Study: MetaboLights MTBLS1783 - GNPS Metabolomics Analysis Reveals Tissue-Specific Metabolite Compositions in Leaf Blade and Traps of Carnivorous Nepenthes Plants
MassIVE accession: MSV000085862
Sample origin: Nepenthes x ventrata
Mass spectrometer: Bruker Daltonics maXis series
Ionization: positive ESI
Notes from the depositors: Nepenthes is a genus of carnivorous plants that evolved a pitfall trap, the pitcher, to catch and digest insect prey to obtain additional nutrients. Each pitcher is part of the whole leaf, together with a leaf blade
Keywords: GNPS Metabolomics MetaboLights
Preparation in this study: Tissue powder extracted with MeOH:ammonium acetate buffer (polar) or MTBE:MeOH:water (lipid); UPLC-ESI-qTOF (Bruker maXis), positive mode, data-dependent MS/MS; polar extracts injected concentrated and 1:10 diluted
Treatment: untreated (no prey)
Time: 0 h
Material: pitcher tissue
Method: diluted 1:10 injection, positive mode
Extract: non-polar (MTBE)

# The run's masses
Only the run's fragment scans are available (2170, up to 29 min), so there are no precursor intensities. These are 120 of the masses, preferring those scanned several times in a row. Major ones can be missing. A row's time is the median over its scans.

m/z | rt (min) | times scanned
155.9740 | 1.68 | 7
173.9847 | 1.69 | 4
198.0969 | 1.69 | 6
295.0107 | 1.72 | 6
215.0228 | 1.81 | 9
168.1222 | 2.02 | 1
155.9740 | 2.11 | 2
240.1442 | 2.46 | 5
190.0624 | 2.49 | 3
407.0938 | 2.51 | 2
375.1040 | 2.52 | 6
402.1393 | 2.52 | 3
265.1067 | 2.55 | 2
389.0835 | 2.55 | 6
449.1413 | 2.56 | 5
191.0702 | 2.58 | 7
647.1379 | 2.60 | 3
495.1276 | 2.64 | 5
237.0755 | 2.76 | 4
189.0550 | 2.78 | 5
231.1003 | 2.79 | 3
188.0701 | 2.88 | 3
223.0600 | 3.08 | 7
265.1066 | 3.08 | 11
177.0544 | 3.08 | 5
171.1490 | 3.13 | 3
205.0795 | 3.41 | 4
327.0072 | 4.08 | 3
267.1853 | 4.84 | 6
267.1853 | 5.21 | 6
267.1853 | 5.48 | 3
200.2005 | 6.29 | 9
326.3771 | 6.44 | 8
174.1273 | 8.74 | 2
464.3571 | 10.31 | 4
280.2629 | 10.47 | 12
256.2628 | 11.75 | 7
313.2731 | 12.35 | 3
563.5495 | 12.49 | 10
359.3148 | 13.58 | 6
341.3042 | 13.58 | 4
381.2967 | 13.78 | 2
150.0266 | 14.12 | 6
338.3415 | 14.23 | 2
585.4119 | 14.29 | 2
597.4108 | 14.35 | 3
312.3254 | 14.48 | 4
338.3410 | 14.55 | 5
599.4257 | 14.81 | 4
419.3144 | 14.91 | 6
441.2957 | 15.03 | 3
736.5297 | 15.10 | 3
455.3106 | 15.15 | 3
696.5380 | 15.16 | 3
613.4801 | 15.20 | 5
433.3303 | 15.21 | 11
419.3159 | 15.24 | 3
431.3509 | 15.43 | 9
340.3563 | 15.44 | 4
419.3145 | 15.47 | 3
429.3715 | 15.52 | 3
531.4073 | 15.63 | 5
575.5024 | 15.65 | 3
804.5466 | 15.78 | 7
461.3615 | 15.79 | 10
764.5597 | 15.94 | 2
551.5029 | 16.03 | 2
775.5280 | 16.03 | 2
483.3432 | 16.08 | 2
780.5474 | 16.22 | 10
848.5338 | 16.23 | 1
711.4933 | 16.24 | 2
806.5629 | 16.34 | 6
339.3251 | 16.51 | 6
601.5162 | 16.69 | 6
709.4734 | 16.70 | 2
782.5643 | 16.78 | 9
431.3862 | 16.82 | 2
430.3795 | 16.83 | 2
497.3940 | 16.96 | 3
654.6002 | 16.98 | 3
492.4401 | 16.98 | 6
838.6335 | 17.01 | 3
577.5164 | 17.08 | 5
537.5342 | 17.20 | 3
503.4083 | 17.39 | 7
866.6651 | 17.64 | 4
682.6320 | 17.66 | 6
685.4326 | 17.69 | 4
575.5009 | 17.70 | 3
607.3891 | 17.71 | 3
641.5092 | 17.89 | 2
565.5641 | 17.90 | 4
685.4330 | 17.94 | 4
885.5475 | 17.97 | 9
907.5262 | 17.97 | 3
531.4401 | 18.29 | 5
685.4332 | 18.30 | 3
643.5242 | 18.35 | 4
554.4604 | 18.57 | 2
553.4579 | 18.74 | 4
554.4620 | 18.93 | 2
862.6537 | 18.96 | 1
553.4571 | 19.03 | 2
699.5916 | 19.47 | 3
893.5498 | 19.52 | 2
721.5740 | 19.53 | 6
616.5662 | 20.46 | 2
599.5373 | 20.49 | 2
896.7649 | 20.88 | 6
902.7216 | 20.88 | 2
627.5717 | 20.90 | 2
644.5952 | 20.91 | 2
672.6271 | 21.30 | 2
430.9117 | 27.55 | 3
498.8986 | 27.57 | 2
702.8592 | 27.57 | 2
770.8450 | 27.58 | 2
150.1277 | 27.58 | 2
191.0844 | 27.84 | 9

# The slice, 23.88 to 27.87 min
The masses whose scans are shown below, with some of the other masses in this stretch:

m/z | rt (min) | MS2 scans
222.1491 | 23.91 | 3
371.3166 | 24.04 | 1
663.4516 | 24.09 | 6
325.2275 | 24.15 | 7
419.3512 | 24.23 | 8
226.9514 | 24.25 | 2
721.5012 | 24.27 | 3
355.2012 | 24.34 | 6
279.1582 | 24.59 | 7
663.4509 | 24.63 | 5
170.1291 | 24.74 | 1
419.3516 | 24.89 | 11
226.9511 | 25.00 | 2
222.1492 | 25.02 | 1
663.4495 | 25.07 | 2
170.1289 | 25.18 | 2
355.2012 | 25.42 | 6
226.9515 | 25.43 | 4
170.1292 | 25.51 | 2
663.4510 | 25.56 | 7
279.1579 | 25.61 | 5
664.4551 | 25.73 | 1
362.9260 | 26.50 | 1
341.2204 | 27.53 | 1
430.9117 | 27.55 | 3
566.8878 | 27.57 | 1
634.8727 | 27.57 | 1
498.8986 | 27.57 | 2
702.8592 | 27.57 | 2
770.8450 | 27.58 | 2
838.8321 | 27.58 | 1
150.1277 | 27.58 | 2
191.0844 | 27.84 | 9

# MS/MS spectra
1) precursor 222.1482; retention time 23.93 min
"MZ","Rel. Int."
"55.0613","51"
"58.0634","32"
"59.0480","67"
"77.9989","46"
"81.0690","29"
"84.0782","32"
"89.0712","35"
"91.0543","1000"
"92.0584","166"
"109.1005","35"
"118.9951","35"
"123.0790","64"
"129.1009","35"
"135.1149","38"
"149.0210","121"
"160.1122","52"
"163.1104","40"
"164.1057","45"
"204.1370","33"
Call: Ion formula probably C13H20NO2+.
Fragment ions: 59.0480: C3H7O+; 91.0543: C7H7+; 160.1122: C11H14N+; 163.1104: C11H15O+; 164.1057: C10H14NO+

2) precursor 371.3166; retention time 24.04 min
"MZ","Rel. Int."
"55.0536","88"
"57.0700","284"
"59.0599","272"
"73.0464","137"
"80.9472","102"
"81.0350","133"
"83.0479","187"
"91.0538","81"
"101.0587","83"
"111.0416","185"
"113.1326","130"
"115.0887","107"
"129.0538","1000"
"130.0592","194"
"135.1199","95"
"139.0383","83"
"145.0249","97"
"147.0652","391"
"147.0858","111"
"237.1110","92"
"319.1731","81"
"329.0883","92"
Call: Ion formula probably C22H43O4+.
Fragment ions: 55.0536: C4H7+; 57.0700: C4H9+; 83.0479: C5H7O+; 91.0538: C7H7+; 101.0587: C5H9O2+; 113.1326: C8H17+; 129.0538: C6H9O3+; 147.0652: C6H11O4+

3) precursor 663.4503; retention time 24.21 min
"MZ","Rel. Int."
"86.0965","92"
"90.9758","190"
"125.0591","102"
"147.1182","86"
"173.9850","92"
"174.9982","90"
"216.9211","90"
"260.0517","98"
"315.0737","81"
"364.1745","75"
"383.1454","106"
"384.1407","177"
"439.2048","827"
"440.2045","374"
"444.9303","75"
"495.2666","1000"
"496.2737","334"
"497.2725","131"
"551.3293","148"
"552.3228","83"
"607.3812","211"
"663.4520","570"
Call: Ion C42H64O4P+, likely [M+H]+ of C42H63O4P; structure open.
Fragment ions: 439.2048: C26H32O4P+; 495.2666: C30H40O4P+; 496.2737: C30H41O4P+•; 551.3293: C34H48O4P+; 663.4520: C42H64O4P+ precursor
Ranked candidates for C42H63O4P [M+H]+: Tris(2,4-di-tert-butylphenyl)phosphate, CC(C)(C)c1ccc(OP(=O)(Oc2ccc(C(C)(C)C)cc2C(C)(C)C)Oc2ccc(C(C)(C)C)cc2C(C)(C)C)c(C(C)(C)C)c1: 0.19; something else: 0.81

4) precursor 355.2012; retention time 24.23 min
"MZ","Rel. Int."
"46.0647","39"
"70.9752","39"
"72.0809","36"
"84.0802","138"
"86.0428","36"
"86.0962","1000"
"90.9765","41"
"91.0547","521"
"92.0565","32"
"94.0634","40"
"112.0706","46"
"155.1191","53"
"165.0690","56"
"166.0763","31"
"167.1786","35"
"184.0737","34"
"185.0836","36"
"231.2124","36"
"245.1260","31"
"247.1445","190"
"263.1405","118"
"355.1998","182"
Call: Tentative formulas, best first: C21H27N2O3+, score 0.61. Top candidate: [M+H]+ of C21H26N2O3. Assuming C21H27N2O3+: assigned product ions: 263.1405 C14H19N2O3+, 247.1445 C14H19N2O2+, 165.0690 C13H9+, 91.0547 C7H7+, 86.0962 C5H12N+, 84.0802 C5H10N+.

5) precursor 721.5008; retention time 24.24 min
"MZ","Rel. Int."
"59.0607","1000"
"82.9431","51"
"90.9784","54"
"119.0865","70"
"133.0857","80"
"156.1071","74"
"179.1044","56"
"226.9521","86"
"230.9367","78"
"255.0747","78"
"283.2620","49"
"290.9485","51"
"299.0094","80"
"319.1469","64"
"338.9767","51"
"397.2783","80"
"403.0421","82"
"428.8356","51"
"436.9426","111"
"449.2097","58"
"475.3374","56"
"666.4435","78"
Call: Fragments with one fitting formula: 119.0865 C9H11+, 59.0607 C2H7N2+.

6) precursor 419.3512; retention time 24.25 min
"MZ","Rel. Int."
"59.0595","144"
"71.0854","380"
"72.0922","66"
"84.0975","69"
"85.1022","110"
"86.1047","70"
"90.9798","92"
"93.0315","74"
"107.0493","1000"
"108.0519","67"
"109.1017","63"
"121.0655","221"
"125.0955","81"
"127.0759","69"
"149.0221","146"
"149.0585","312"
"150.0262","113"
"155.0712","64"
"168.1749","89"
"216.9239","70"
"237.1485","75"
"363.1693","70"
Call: Ion C27H47O3+, likely [M+H]+ of C27H46O3; structure open.
Fragment ions: 71.0854: C5H11+; 85.1022: C6H13+; 107.0493: C7H7O+; 109.1017: C8H13+; 121.0655: C8H9O+; 125.0955: C8H13O+; 127.0759: C7H11O2+; 149.0585: C9H9O2+; 237.1485: C14H21O3+
Ranked candidates for C27H46O3 [M+H]+: octadecyl 3-(4-hydroxyphenyl)propanoate, CCCCCCCCCCCCCCCCCCOC(=O)CCc1ccc(O)cc1: 0.29; something else: 0.71

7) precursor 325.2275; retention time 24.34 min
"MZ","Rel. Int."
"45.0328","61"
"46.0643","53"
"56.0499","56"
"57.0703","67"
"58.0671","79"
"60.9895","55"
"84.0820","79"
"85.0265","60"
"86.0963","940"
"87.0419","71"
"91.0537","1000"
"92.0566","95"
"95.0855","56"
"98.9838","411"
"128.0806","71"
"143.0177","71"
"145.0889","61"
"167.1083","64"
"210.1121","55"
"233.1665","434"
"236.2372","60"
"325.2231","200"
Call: [M]+ of C21H29N2O, probably Denatonium, CC[N+](CC)(CC(=O)Nc1c(C)cccc1C)Cc1ccccc1.
Fragment ions: 45.0328: C2H5O+; 46.0643: C2H8N+; 56.0499: C3H6N+; 57.0703: C4H9+; 86.0963: C5H12N+; 91.0537: C7H7+ benzyl/tropylium; 95.0855: C7H11+; 325.2231: C21H29N2O+ precursor
Ranked candidates for C21H29N2O [M]+: Denatonium, CC[N+](CC)(CC(=O)Nc1c(C)cccc1C)Cc1ccccc1: 0.86; something else: 0.14

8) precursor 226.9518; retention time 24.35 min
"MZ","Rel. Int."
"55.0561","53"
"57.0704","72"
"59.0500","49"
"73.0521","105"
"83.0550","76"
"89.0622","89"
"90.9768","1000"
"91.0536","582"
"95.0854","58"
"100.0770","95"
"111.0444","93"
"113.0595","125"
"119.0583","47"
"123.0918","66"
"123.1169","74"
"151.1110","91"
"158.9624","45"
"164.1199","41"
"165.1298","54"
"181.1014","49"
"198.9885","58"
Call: Unassigned.

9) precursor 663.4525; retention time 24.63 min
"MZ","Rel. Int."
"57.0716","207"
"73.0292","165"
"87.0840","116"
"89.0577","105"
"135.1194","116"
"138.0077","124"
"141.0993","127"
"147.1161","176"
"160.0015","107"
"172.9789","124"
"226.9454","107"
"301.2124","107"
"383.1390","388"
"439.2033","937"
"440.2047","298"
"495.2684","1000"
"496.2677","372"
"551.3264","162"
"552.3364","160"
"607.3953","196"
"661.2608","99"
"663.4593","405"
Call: Ion C42H64O4P+, likely [M+H]+ of C42H63O4P; structure open.
Fragment ions: 147.1161: C11H15+; 383.1390: C22H24O4P+; 439.2033: C26H32O4P+; 495.2684: C30H40O4P+; 551.3264: C34H48O4P+; 552.3364: C34H49O4P+•; 663.4593: C42H64O4P+ precursor
Ranked candidates for C42H63O4P [M+H]+: Tris(2,4-di-tert-butylphenyl)phosphate, CC(C)(C)c1ccc(OP(=O)(Oc2ccc(C(C)(C)C)cc2C(C)(C)C)Oc2ccc(C(C)(C)C)cc2C(C)(C)C)c(C(C)(C)C)c1: 0.43; tris(2,6-ditert-butylphenyl) phosphate, CC(C)(C)c1cccc(C(C)(C)C)c1OP(=O)(Oc1c(C(C)(C)C)cccc1C(C)(C)C)Oc1c(C(C)(C)C)cccc1C(C)(C)C: 0.10; tris(2,5-ditert-butylphenyl) phosphate, CC(C)(C)c1ccc(C(C)(C)C)c(OP(=O)(Oc2cc(C(C)(C)C)ccc2C(C)(C)C)Oc2cc(C(C)(C)C)ccc2C(C)(C)C)c1: 0.08; tris(2,3-ditert-butylphenyl) phosphate, CC(C)(C)c1cccc(OP(=O)(Oc2cccc(C(C)(C)C)c2C(C)(C)C)Oc2cccc(C(C)(C)C)c2C(C)(C)C)c1C(C)(C)C: 0.06; CC(C)(C)c1cc(OP(=O)(Oc2ccc(C(C)(C)C)cc2C(C)(C)C)Oc2ccc(C(C)(C)C)cc2C(C)(C)C)cc(C(C)(C)C)c1: 0.04; something else: 0.29

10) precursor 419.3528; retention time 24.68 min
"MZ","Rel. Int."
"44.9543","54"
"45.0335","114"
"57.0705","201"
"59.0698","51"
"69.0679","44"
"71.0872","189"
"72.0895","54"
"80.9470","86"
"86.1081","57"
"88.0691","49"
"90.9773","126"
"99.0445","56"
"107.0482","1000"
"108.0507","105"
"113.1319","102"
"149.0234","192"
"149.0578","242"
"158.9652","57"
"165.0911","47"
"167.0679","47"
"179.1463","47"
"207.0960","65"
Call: Ion formula probably C27H47O3+.
Fragment ions: 45.0335: C2H5O+; 57.0705: C4H9+; 99.0445: C5H7O2+; 107.0482: C7H7O+; 113.1319: C8H17+; 165.0911: C10H13O2+
Ranked candidates for C27H46O3 [M+H]+: octadecyl 3-(4-hydroxyphenyl)propanoate, CCCCCCCCCCCCCCCCCCOC(=O)CCc1ccc(O)cc1: 0.15; 3-(4-octadecoxyphenyl)propanoic acid, CCCCCCCCCCCCCCCCCCOc1ccc(CCC(=O)O)cc1: 0.03; nonadecyl 2-(4-hydroxyphenyl)acetate, CCCCCCCCCCCCCCCCCCCOC(=O)Cc1ccc(O)cc1: 0.03; something else: 0.79

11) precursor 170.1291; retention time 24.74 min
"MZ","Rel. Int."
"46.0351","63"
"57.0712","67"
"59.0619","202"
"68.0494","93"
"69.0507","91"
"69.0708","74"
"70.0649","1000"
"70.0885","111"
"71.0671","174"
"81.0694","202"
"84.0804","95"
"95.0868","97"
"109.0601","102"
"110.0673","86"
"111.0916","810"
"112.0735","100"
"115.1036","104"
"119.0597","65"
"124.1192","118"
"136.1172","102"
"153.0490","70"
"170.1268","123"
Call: Ion formula probably C8H16N3O+. A better scan would help confirm this.
Fragment ions: 68.0494: C4H6N+; 69.0708: C5H9+; 70.0649: C4H8N+; 81.0694: C6H9+; 84.0804: C5H10N+; 111.0916: C6H11N2+; 170.1268: C8H16N3O+ precursor

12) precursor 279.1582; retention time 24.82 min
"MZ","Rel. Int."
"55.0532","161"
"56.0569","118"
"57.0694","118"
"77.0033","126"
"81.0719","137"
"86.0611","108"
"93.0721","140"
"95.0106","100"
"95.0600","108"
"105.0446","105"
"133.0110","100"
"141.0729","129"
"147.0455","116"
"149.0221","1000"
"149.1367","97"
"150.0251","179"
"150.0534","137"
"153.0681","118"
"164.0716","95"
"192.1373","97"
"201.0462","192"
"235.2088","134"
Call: Ion C16H23O4+, likely [M+H]+ of C16H22O4; structure open.

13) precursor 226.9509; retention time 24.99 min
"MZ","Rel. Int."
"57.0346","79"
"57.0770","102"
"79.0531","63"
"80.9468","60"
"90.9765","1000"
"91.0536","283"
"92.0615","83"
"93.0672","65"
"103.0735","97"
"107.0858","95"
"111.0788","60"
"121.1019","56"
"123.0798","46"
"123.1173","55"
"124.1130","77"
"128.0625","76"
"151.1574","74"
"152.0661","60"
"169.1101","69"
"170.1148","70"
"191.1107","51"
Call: No confident match or formula.

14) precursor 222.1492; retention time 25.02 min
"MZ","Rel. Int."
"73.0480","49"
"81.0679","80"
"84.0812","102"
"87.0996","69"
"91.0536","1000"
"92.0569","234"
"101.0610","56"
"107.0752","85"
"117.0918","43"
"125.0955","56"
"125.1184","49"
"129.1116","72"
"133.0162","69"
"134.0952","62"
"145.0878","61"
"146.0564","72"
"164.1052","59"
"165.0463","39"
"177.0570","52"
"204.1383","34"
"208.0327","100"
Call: Ion formula probably C13H20NO2+.
Fragment ions: 84.0812: C5H10N+; 91.0536: C7H7+; 117.0918: C6H13O2+; 125.0955: C8H13O+; 134.0952: C9H12N+

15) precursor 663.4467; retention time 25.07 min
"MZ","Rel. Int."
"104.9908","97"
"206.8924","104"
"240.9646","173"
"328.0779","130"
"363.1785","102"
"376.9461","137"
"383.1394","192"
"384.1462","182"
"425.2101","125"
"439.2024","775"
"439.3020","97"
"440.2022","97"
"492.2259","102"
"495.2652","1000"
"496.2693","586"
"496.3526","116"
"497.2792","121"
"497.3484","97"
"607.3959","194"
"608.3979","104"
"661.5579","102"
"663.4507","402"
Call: [M+H]+ of C42H63O4P, probably Tris(2,4-di-tert-butylphenyl)phosphate, CC(C)(C)c1ccc(OP(=O)(Oc2ccc(C(C)(C)C)cc2C(C)(C)C)Oc2ccc(C(C)(C)C)cc2C(C)(C)C)c(C(C)(C)C)c1. A better scan would help confirm this.
Fragment ions: 383.1394: C22H24O4P+; 384.1462: C22H25O4P+•; 439.2024: C26H32O4P+; 439.3020: C32H39O+; 495.2652: C30H40O4P+; 496.2693: C30H41O4P+•; 497.2792: C30H42O4P+; 608.3979: C38H57O4P+•; 663.4507: C42H64O4P+ precursor
Ranked candidates for C42H63O4P [M+H]+: Tris(2,4-di-tert-butylphenyl)phosphate, CC(C)(C)c1ccc(OP(=O)(Oc2ccc(C(C)(C)C)cc2C(C)(C)C)Oc2ccc(C(C)(C)C)cc2C(C)(C)C)c(C(C)(C)C)c1: 0.77; tris(3,5-ditert-butylphenyl) phosphate, CC(C)(C)c1cc(OP(=O)(Oc2cc(C(C)(C)C)cc(C(C)(C)C)c2)Oc2cc(C(C)(C)C)cc(C(C)(C)C)c2)cc(C(C)(C)C)c1: 0.03; something else: 0.20

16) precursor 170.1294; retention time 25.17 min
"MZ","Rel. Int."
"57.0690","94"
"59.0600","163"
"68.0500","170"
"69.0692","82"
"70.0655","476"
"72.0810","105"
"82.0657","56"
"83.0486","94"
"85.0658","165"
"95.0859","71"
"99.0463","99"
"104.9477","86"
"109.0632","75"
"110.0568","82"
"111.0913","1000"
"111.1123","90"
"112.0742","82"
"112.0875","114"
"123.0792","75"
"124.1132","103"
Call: Ion C8H16N3O+, likely [M+H]+ of C8H15N3O; structure open. A better scan would help confirm this.
Fragment ions: 57.0690: C4H9+; 59.0600: C2H7N2+; 68.0500: C4H6N+; 69.0692: C5H9+; 70.0655: C4H8N+; 72.0810: C4H10N+; 82.0657: C5H8N+; 83.0486: C5H7O+; 85.0658: C5H9O+; 95.0859: C7H11+; 111.0913: C6H11N2+; 112.0875: C5H10N3+

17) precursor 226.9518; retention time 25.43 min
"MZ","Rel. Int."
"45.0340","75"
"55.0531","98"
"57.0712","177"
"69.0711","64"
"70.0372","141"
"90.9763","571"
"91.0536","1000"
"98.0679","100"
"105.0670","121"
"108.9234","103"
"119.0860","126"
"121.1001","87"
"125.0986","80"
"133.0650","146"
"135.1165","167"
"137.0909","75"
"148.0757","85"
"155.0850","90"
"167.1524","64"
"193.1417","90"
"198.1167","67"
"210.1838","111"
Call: No annotation.

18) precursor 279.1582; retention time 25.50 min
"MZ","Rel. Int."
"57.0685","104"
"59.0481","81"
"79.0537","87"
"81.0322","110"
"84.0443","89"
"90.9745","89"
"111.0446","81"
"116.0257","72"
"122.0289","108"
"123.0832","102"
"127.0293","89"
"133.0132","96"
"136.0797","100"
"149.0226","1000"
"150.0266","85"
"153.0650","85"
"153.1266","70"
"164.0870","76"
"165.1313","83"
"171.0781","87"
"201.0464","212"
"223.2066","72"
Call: Tentatively Dibutyl phthalate, CCCCOC(=O)c1ccccc1C(=O)OCCCC or a related isomer (C16H22O4, [M+H]+). Likely class: Benzene and substituted derivatives.
Fragment ions: 59.0481: C3H7O+; 79.0537: C6H7+; 111.0446: C6H7O2+; 149.0226: C8H5O3+; 153.1266: C10H17O+
Ranked candidates for C16H22O4 [M+H]+: Dibutyl phthalate, CCCCOC(=O)c1ccccc1C(=O)OCCCC: 0.10; Octyl hydrogen phthalate, CCCCCCCCOC(=O)c1ccccc1C(=O)O: 0.03; something else: 0.87

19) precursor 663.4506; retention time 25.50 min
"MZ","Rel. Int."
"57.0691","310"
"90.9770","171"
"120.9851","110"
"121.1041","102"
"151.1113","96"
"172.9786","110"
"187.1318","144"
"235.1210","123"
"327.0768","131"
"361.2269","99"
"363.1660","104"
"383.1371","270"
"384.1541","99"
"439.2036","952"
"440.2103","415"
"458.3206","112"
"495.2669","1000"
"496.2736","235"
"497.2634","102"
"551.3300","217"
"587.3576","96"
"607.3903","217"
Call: Tentatively Tris(2,4-di-tert-butylphenyl)phosphate, CC(C)(C)c1ccc(OP(=O)(Oc2ccc(C(C)(C)C)cc2C(C)(C)C)Oc2ccc(C(C)(C)C)cc2C(C)(C)C)c(C(C)(C)C)c1 (C42H63O4P, [M+H]+).
Fragment ions: 57.0691: C4H9+; 151.1113: C10H15O+; 327.0768: C18H16O4P+; 439.2036: C26H32O4P+; 440.2103: C26H33O4P+•; 495.2669: C30H40O4P+; 496.2736: C30H41O4P+•; 551.3300: C34H48O4P+; 607.3903: C38H56O4P+
Ranked candidates for C42H63O4P [M+H]+: Tris(2,4-di-tert-butylphenyl)phosphate, CC(C)(C)c1ccc(OP(=O)(Oc2ccc(C(C)(C)C)cc2C(C)(C)C)Oc2ccc(C(C)(C)C)cc2C(C)(C)C)c(C(C)(C)C)c1: 0.52; tris(3,4-ditert-butylphenyl) phosphate, CC(C)(C)c1ccc(OP(=O)(Oc2ccc(C(C)(C)C)c(C(C)(C)C)c2)Oc2ccc(C(C)(C)C)c(C(C)(C)C)c2)cc1C(C)(C)C: 0.05; tris(2,5-ditert-butylphenyl) phosphate, CC(C)(C)c1ccc(C(C)(C)C)c(OP(=O)(Oc2cc(C(C)(C)C)ccc2C(C)(C)C)Oc2cc(C(C)(C)C)ccc2C(C)(C)C)c1: 0.04; tris(3,5-ditert-butylphenyl) phosphate, CC(C)(C)c1cc(OP(=O)(Oc2cc(C(C)(C)C)cc(C(C)(C)C)c2)Oc2cc(C(C)(C)C)cc(C(C)(C)C)c2)cc(C(C)(C)C)c1: 0.04; tris(2,3-ditert-butylphenyl) phosphate, CC(C)(C)c1cccc(OP(=O)(Oc2cccc(C(C)(C)C)c2C(C)(C)C)Oc2cccc(C(C)(C)C)c2C(C)(C)C)c1C(C)(C)C: 0.03; something else: 0.32

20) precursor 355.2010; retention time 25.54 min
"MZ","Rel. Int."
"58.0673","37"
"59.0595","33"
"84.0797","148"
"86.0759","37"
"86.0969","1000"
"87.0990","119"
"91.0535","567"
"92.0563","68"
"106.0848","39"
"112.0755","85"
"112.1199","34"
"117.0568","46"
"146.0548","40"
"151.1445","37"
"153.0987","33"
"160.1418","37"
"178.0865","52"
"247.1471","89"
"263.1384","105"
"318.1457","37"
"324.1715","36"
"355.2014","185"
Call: Tentative formulas, best first: C21H27N2O3+, score 0.61. Top candidate: [M+H]+ of C21H26N2O3. Assuming C21H27N2O3+: assigned product ions: 263.1384 C14H19N2O3+, 247.1471 C19H19+, 178.0865 C10H12NO2+, 112.0755 C6H10NO+, 91.0535 C7H7+, 86.0969 C5H12N+, 84.0797 C5H10N+.

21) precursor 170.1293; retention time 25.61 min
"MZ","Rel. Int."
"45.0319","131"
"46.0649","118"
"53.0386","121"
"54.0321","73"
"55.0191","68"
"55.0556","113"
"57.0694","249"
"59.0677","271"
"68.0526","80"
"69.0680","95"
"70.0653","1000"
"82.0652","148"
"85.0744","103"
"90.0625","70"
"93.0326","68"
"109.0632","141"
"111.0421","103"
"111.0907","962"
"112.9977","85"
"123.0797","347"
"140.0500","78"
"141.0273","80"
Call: Ion C8H16N3O+, likely [M+H]+ of C8H15N3O; structure open. A better scan would help confirm this.
Fragment ions: 46.0649: C2H8N+; 53.0386: C4H5+; 57.0694: C4H9+; 70.0653: C4H8N+; 82.0652: C5H8N+; 93.0326: C6H5O+; 109.0632: C5H7N3+•; 111.0907: C6H11N2+

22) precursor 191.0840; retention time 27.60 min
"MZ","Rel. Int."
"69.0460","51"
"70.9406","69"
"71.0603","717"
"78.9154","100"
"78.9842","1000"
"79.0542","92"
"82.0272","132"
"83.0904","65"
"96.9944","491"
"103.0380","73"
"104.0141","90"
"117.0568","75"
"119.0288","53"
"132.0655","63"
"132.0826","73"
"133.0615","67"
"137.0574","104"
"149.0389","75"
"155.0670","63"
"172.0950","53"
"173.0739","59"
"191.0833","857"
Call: Ion formula C7H15N2O2S+; adduct and structure open. Another ion of the same compound would help confirm this.
Fragment ions: 71.0603: C3H7N2+; 78.9842: CH3O2S+; 79.0542: C6H7+; 173.0739: C7H13N2OS+; 191.0833: C7H15N2O2S+ precursor

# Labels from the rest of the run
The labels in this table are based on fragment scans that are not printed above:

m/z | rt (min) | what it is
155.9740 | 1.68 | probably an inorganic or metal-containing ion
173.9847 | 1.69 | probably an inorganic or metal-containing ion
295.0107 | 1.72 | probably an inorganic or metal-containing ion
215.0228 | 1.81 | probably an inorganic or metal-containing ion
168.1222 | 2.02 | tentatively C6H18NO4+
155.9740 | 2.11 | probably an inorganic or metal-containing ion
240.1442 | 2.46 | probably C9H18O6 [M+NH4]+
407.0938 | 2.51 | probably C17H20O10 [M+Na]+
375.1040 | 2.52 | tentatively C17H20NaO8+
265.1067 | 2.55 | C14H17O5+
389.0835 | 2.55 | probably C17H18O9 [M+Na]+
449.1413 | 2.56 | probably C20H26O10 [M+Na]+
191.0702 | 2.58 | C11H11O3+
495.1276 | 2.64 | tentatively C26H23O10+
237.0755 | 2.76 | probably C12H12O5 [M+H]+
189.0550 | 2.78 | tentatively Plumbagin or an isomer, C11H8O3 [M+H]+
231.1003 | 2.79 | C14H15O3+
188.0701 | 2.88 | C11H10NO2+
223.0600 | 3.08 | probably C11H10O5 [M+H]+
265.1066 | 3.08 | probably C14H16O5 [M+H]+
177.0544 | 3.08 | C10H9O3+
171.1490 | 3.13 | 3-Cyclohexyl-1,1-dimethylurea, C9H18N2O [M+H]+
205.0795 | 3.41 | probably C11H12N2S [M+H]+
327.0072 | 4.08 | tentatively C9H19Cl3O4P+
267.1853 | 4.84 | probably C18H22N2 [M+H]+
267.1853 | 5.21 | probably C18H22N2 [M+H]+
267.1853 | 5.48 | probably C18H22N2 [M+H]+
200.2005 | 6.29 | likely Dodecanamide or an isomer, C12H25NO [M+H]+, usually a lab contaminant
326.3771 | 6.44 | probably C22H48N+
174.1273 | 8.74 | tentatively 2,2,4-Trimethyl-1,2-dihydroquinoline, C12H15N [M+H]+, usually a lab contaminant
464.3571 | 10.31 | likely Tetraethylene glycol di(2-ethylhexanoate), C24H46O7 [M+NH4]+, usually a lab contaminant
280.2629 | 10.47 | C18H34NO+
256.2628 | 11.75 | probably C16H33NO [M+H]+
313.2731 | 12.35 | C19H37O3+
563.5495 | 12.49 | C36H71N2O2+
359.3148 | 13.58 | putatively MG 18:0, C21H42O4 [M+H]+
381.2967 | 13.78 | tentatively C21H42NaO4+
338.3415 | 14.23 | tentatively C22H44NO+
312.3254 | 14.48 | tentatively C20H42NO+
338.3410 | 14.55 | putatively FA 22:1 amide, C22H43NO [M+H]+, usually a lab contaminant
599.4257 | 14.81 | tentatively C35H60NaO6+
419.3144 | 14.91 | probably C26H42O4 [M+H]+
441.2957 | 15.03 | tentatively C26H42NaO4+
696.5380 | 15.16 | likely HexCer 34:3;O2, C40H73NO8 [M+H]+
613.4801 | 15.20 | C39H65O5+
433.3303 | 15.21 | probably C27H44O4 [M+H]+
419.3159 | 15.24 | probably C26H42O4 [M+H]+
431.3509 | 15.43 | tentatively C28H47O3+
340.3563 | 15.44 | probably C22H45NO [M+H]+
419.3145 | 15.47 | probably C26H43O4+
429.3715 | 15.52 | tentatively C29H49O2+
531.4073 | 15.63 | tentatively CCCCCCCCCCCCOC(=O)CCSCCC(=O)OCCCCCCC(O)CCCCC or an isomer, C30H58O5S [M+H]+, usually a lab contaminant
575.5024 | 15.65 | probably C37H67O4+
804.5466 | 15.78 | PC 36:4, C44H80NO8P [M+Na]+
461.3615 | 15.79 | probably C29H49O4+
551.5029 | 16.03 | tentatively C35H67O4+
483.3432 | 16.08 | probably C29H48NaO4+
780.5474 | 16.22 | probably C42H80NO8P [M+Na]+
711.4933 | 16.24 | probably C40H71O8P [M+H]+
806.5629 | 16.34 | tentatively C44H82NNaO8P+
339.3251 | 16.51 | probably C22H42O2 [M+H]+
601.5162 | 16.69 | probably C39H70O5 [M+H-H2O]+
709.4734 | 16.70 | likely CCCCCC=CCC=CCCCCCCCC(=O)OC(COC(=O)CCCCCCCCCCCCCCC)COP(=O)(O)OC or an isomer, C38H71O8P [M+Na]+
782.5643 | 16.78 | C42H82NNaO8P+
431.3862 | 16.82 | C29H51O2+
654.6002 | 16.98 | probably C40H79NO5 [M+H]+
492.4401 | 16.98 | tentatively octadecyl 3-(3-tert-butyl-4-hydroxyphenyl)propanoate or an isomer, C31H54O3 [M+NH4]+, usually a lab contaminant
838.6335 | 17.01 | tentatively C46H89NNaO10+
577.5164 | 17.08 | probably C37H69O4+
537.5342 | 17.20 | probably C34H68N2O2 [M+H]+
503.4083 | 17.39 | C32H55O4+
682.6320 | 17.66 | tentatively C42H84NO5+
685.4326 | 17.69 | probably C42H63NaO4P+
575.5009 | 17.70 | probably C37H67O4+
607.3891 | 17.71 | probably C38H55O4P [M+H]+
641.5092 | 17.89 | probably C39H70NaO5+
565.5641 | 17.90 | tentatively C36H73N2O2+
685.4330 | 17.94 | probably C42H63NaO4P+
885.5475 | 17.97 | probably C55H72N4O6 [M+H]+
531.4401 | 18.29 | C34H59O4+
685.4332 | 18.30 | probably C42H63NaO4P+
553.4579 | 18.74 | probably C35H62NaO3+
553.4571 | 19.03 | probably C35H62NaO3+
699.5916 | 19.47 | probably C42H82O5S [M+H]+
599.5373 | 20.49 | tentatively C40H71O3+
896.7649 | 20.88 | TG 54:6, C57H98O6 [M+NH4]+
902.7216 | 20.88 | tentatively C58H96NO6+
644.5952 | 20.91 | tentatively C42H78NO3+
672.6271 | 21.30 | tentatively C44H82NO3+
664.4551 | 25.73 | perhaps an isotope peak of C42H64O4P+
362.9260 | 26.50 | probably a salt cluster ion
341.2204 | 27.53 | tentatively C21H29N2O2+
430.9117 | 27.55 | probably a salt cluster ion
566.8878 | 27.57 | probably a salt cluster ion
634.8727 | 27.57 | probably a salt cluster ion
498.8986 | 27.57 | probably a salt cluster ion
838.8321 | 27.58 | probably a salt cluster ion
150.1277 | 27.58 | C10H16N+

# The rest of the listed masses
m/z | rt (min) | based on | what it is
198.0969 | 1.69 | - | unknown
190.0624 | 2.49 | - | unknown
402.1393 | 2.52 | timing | probably [M+NH4]+ of the molecule that gives 407.0938 (C17H20O10)
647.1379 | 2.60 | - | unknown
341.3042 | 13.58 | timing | probably [M+H-H2O]+ of the molecule that gives 359.3148 (putatively MG 18:0)
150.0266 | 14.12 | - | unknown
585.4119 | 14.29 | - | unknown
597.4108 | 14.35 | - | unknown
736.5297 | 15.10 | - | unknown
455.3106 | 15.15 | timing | probably [M+Na]+ of the molecule that gives 433.3303 (C27H44O4)
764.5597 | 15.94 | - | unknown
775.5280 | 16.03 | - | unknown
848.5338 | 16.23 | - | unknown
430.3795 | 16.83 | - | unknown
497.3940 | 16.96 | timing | probably [M+Na]+ of the molecule that gives 492.4401 (C31H54O3), usually a lab contaminant
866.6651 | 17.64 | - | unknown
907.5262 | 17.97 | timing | probably [M+Na]+ of the molecule that gives 885.5475 (C55H72N4O6)
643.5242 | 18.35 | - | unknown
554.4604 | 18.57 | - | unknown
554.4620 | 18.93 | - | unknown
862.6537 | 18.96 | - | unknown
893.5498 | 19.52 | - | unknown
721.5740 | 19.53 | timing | probably [M+Na]+ of the molecule that gives 699.5916 (C42H82O5S)
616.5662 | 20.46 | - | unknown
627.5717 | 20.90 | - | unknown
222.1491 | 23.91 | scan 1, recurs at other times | tentatively C13H20NO2+ (perhaps background, or a peak's tail)
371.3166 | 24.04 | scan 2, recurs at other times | tentatively C22H43O4+ (perhaps background, or a peak's tail)
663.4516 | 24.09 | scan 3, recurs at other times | probably C42H63O4P [M+H]+ (perhaps background, or a peak's tail)
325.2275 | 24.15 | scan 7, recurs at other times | likely Denatonium, C21H29N2O [M]+, usually a lab contaminant (perhaps background, or a peak's tail)
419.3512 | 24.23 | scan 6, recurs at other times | probably C27H46O3 [M+H]+ (perhaps background, or a peak's tail)
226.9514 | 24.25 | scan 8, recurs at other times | unknown (perhaps background, or a peak's tail)
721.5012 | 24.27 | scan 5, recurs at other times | unknown (perhaps background, or a peak's tail)
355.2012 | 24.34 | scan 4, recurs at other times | unknown (perhaps background, or a peak's tail)
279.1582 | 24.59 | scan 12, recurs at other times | probably C16H22O4 [M+H]+ (perhaps background, or a peak's tail)
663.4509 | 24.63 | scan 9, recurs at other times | probably C42H63O4P [M+H]+ (perhaps background, or a peak's tail)
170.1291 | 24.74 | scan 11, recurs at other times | tentatively C8H16N3O+ (perhaps background, or a peak's tail)
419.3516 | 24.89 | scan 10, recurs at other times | tentatively C27H47O3+ (perhaps background, or a peak's tail)
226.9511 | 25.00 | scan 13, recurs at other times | unknown (perhaps background, or a peak's tail)
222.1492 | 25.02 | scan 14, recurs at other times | tentatively C13H20NO2+ (perhaps background, or a peak's tail)
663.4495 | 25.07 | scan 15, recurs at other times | likely Tris(2,4-di-tert-butylphenyl)phosphate, C42H63O4P [M+H]+, usually a lab contaminant (perhaps background, or a peak's tail)
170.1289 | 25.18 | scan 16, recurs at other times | probably C8H15N3O [M+H]+ (perhaps background, or a peak's tail)
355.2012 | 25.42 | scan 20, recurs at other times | unknown (perhaps background, or a peak's tail)
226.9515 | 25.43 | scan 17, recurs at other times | unknown (perhaps background, or a peak's tail)
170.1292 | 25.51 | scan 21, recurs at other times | probably C8H15N3O [M+H]+ (perhaps background, or a peak's tail)
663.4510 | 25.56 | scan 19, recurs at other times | tentatively Tris(2,4-di-tert-butylphenyl)phosphate, C42H63O4P [M+H]+, usually a lab contaminant (perhaps background, or a peak's tail)
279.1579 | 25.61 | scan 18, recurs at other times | tentatively Dibutyl phthalate or an isomer, C16H22O4 [M+H]+, usually a lab contaminant (perhaps background, or a peak's tail)
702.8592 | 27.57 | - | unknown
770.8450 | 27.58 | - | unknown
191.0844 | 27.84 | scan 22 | probably C7H15N2O2S+

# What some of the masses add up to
- At 2.51 min, 2 masses probably come from one molecule, C17H20O10: 407.0938 [M+Na]+ and 402.1393 [M+NH4]+.
- At 13.58 min, 2 masses probably come from one molecule, putatively MG 18:0 (C21H42O4): 359.3148 [M+H]+ and 341.3042 [M+H-H2O]+.
- At 15.21 min, 2 masses probably come from one molecule, C27H44O4: 433.3303 [M+H]+ and 455.3106 [M+Na]+.
- At 16.98 min, 2 masses probably come from one molecule, tentatively octadecyl 3-(3-tert-butyl-4-hydroxyphenyl)propanoate or an isomer (C31H54O3), usually a lab contaminant: 492.4401 [M+NH4]+ and 497.3940 [M+Na]+.
- At 17.97 min, 2 masses probably come from one molecule, C55H72N4O6: 885.5475 [M+H]+ and 907.5262 [M+Na]+.
- At 19.47 min, 2 masses probably come from one molecule, C42H82O5S: 699.5916 [M+H]+ and 721.5740 [M+Na]+.